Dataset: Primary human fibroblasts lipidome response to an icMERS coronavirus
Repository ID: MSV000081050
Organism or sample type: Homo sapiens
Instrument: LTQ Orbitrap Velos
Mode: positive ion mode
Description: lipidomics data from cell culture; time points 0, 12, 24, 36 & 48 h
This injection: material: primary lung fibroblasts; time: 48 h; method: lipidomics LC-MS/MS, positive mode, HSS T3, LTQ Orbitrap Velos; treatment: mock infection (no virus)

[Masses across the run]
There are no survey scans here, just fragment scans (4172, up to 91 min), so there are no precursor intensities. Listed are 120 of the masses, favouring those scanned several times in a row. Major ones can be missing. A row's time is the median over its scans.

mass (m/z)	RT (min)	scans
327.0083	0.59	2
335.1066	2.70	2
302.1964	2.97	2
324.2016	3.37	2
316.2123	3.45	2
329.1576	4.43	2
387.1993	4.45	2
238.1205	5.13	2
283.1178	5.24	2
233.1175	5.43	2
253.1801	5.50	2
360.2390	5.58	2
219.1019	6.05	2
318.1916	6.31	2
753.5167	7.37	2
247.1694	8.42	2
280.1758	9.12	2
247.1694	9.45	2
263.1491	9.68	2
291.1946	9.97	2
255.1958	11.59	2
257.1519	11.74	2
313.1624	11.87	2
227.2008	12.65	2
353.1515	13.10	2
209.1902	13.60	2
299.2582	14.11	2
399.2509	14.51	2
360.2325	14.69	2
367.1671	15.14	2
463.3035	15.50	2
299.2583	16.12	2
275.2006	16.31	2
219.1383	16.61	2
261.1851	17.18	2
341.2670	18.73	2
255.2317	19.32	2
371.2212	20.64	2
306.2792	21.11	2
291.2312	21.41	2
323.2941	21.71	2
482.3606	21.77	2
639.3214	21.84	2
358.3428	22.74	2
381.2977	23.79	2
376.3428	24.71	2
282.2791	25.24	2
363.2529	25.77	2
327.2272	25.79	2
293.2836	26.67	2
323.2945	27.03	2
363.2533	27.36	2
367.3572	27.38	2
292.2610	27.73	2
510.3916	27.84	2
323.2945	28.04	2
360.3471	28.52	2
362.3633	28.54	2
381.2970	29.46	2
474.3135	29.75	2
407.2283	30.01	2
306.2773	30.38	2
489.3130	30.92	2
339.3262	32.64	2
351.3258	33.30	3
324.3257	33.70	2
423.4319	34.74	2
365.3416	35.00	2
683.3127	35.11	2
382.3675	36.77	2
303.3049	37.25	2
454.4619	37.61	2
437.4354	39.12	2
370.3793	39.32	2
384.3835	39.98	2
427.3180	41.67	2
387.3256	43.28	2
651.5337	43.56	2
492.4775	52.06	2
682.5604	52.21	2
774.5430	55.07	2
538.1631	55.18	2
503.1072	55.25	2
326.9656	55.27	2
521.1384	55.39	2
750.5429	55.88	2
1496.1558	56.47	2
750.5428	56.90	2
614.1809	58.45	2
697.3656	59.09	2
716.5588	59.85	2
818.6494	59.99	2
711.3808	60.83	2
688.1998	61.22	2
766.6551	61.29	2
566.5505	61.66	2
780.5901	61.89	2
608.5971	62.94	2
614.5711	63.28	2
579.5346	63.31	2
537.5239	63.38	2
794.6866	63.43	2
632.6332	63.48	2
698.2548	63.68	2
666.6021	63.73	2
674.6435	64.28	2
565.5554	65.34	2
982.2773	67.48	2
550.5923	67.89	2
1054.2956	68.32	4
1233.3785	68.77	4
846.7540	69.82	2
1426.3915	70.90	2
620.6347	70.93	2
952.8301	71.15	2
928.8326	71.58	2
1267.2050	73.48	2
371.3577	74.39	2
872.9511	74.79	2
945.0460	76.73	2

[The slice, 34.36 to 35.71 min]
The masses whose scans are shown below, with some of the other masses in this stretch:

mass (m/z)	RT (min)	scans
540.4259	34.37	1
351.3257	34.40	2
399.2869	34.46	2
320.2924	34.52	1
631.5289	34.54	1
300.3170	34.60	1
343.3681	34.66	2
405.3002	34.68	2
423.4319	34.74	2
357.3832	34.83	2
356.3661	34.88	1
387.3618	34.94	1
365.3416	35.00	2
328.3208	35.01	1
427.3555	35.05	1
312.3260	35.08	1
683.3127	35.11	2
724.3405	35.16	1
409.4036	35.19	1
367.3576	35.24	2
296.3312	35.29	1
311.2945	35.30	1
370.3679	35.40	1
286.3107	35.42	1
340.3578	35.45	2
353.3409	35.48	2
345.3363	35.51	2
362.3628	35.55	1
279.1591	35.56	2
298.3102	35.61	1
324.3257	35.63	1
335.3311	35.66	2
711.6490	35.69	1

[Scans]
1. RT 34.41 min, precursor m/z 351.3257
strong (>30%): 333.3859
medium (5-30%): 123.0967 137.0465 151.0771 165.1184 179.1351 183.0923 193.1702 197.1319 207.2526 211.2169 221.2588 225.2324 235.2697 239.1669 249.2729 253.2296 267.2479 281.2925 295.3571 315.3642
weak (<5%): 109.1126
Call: Ion formula C23H43O2+; adduct and structure open. This scan alone may not settle the call. Some main peaks are unassigned, so the spectrum may be mixed.

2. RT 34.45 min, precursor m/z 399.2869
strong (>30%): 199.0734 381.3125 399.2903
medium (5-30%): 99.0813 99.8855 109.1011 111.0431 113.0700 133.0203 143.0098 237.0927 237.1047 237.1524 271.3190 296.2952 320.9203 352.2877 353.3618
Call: By mass alone: 109.1011 C8H13+, 99.0813 C6H11O+. Formula: undetermined. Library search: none.

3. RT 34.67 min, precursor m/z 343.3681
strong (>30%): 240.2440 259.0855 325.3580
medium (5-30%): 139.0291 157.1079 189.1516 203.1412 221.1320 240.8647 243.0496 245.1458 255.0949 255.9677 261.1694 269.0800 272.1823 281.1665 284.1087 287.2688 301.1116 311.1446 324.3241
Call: Precursor loses H2O to 325.3580. Formula: undetermined. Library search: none.

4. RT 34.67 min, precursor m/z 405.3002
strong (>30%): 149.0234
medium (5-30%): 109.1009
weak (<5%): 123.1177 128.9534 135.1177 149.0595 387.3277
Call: Tentative composition C25H41O4+. Likely class: Benzene and substituted derivatives. This scan alone may not settle the call.
Peak assignments: 109.1009 C8H13+; 123.1177 C9H15+; 135.1177 C10H15+; 149.0234 C8H5O3+; 149.0595 C9H9O2+

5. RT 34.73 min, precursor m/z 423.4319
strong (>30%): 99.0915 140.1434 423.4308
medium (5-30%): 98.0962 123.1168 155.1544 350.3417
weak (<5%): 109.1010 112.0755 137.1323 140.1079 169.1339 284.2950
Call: [M+H]+ of C27H54N2O; a weak lead is N-(2,2,6,6-tetramethylpiperidin-4-yl)octadecanamide, CCCCCCCCCCCCCCCCCC(=O)NC1CC(C)(C)NC(C)(C)C1 or something close to it.
Peak assignments: 98.0962 C6H12N+; 99.0915 C5H11N2+; 109.1010 C8H13+; 112.0755 C6H10NO+; 123.1168 C9H15+; 137.1323 C10H17+; 140.1079 C8H14NO+; 140.1434 C9H18N+; 155.1544 C9H19N2+; 169.1339 C9H17N2O+; 284.2950 C18H38NO+ loss of C9H17N; 350.3417 C23H44NO+ loss of C4H11N; 423.4308 C27H55N2O+ (precursor)

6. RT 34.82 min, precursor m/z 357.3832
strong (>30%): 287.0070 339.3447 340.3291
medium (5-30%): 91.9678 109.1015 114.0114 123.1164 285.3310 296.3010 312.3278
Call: By mass alone: 123.1164 C9H15+, 109.1015 C8H13+. Formula: undetermined. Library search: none.

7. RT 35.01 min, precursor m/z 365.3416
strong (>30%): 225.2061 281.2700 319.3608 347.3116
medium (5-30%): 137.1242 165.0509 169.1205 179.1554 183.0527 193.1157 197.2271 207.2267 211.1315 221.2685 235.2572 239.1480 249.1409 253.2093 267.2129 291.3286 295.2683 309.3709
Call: Ion formula C24H45O2+; adduct and structure open. This scan alone may not settle the call. Some main peaks are unassigned, so the spectrum may be mixed.

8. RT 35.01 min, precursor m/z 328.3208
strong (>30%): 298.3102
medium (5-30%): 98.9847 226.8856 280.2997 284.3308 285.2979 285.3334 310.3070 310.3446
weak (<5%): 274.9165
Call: Tentative composition C20H42NO2+.
Peak assignments: 280.2997 C19H38N+ loss of CH4O2; 284.3308 C19H42N+ loss of CO2; 298.3102 C19H40NO+ loss of CH2O

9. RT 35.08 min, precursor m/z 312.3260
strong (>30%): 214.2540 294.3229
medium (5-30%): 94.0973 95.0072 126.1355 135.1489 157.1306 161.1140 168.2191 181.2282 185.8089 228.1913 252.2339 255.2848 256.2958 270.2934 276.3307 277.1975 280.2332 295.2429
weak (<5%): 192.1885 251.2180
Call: Tentative composition C20H42NO+.

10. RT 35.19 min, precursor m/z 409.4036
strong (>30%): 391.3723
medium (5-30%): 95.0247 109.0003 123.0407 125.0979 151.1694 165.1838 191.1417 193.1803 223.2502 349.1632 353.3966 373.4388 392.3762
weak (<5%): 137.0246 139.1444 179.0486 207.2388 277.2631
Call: Tentative composition C27H53O2+. This scan alone may not settle the call. Some main peaks are unassigned, so the spectrum may be mixed.

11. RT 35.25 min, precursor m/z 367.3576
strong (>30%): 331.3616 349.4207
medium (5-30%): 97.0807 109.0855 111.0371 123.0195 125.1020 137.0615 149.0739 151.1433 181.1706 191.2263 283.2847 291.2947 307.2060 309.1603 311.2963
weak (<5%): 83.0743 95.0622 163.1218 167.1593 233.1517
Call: Ion formula C24H47O2+; adduct and structure open. This scan alone may not settle the call. Some main peaks are unassigned, so the spectrum may be mixed.

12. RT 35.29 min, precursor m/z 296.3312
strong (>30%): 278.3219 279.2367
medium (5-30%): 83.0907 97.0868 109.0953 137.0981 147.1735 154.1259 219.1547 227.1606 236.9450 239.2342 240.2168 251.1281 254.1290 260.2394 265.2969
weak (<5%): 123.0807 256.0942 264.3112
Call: Tentative composition C20H42N+.

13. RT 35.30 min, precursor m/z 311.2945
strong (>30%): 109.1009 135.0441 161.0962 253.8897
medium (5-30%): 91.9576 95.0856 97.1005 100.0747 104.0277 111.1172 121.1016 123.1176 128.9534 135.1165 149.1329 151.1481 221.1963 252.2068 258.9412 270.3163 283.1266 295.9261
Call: Likely formula C20H38O2 ([M+H]+, ion C20H39O2+).

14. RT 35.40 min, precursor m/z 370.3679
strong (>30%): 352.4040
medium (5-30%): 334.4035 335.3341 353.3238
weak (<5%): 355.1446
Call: Tentative composition C23H48NO2+. This scan alone may not settle the call. Some main peaks are unassigned, so the spectrum may be mixed.

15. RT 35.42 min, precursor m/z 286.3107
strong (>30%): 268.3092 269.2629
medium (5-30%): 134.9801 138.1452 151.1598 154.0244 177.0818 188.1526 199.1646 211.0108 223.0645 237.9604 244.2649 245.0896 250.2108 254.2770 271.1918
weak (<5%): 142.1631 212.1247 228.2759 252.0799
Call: Tentative composition C18H40NO+. This scan alone may not settle the call. Some main peaks are unassigned, so the spectrum may be mixed.

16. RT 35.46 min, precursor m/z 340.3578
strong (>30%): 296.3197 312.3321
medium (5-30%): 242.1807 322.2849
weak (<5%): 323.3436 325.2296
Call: Ion formula C22H46NO+; adduct and structure open. This scan alone may not settle the call. Some main peaks are unassigned, so the spectrum may be mixed.

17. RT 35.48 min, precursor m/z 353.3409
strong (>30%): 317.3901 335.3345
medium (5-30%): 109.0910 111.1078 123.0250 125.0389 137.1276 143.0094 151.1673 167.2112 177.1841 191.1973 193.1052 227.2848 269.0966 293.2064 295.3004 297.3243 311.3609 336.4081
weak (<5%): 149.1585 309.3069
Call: Ion formula C23H45O2+; adduct and structure open. This scan alone may not settle the call.

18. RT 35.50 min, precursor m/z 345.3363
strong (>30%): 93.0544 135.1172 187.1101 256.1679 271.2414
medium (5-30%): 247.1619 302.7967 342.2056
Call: A weak lead: MG O-18:0, C21H44O3, [M+H]+.

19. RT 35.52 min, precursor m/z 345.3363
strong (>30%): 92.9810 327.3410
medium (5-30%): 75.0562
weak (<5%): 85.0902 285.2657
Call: Tentative composition C21H45O3+. Some main peaks are unassigned, so the spectrum may be mixed.

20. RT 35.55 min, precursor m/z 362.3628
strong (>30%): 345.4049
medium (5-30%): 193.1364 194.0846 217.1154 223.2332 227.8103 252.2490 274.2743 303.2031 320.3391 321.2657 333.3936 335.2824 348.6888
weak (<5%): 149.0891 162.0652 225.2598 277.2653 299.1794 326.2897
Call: Tentative composition C21H48NO3+. Another ion of the same compound would help confirm this. Some main peaks are unassigned, so the spectrum may be mixed.

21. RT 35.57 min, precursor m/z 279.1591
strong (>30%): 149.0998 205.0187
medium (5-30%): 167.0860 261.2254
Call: Ion formula C16H23O4+; adduct and structure open. This scan alone may not settle the call. Some main peaks are unassigned, so the spectrum may be mixed.

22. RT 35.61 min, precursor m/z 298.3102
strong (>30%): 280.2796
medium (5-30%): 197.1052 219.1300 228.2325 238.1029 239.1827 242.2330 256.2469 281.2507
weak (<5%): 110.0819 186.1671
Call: Ion formula C19H40NO+; adduct and structure open. Some main peaks are unassigned, so the spectrum may be mixed.

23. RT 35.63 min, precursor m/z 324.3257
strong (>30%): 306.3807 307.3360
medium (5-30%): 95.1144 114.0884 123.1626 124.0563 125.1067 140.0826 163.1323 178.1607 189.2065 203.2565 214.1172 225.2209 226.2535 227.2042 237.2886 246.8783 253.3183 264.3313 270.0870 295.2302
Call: Tentative composition C21H42NO+. This scan alone may not settle the call. Some main peaks are unassigned, so the spectrum may be mixed.

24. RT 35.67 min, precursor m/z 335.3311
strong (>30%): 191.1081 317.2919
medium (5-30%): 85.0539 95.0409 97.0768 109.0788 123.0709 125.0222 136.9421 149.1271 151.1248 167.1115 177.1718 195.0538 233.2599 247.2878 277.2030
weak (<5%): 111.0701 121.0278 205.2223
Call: Ion formula C23H43O+; adduct and structure open. This scan alone may not settle the call. Some main peaks are unassigned, so the spectrum may be mixed.

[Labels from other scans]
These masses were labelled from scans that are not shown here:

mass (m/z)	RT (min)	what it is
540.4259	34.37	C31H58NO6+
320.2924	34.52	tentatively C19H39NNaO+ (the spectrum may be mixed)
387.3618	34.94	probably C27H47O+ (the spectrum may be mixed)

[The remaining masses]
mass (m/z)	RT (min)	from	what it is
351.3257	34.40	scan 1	probably C23H43O2+ (the spectrum may be mixed)
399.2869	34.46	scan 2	unknown
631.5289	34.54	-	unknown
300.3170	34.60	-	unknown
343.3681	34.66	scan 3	unknown
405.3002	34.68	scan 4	tentatively C25H41O4+
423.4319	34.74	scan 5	tentatively N-(2,2,6,6-tetramethylpiperidin-4-yl)octadecanamide or an isomer, C27H54N2O [M+H]+, usually a lab contaminant
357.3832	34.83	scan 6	unknown
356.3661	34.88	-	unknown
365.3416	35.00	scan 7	probably C24H45O2+ (the spectrum may be mixed)
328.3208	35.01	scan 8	tentatively C20H42NO2+
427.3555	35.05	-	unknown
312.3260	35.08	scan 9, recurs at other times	tentatively C20H42NO+ (perhaps background, or a peak's tail)
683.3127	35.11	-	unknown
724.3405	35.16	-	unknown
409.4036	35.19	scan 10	tentatively C27H53O2+ (the spectrum may be mixed)
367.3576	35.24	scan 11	probably C24H47O2+ (the spectrum may be mixed)
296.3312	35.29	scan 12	tentatively C20H42N+
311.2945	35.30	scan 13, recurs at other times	probably C20H38O2 [M+H]+ (perhaps background, or a peak's tail)
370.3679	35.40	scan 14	tentatively C23H48NO2+ (the spectrum may be mixed)
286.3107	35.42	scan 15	tentatively C18H40NO+ (the spectrum may be mixed)
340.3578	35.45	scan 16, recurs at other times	probably C22H46NO+ (the spectrum may be mixed) (perhaps background, or a peak's tail)
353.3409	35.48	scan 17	probably C23H45O2+
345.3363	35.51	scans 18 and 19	tentatively MG O-18:0, C21H44O3 [M+H]+
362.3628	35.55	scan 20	tentatively C21H48NO3+ (the spectrum may be mixed)
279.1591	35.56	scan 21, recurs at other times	probably C16H23O4+ (the spectrum may be mixed) (perhaps background, or a peak's tail)
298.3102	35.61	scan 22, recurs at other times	probably C19H40NO+ (the spectrum may be mixed) (perhaps background, or a peak's tail)
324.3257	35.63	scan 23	tentatively C21H42NO+ (the spectrum may be mixed)
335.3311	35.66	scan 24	probably C23H43O+ (the spectrum may be mixed)
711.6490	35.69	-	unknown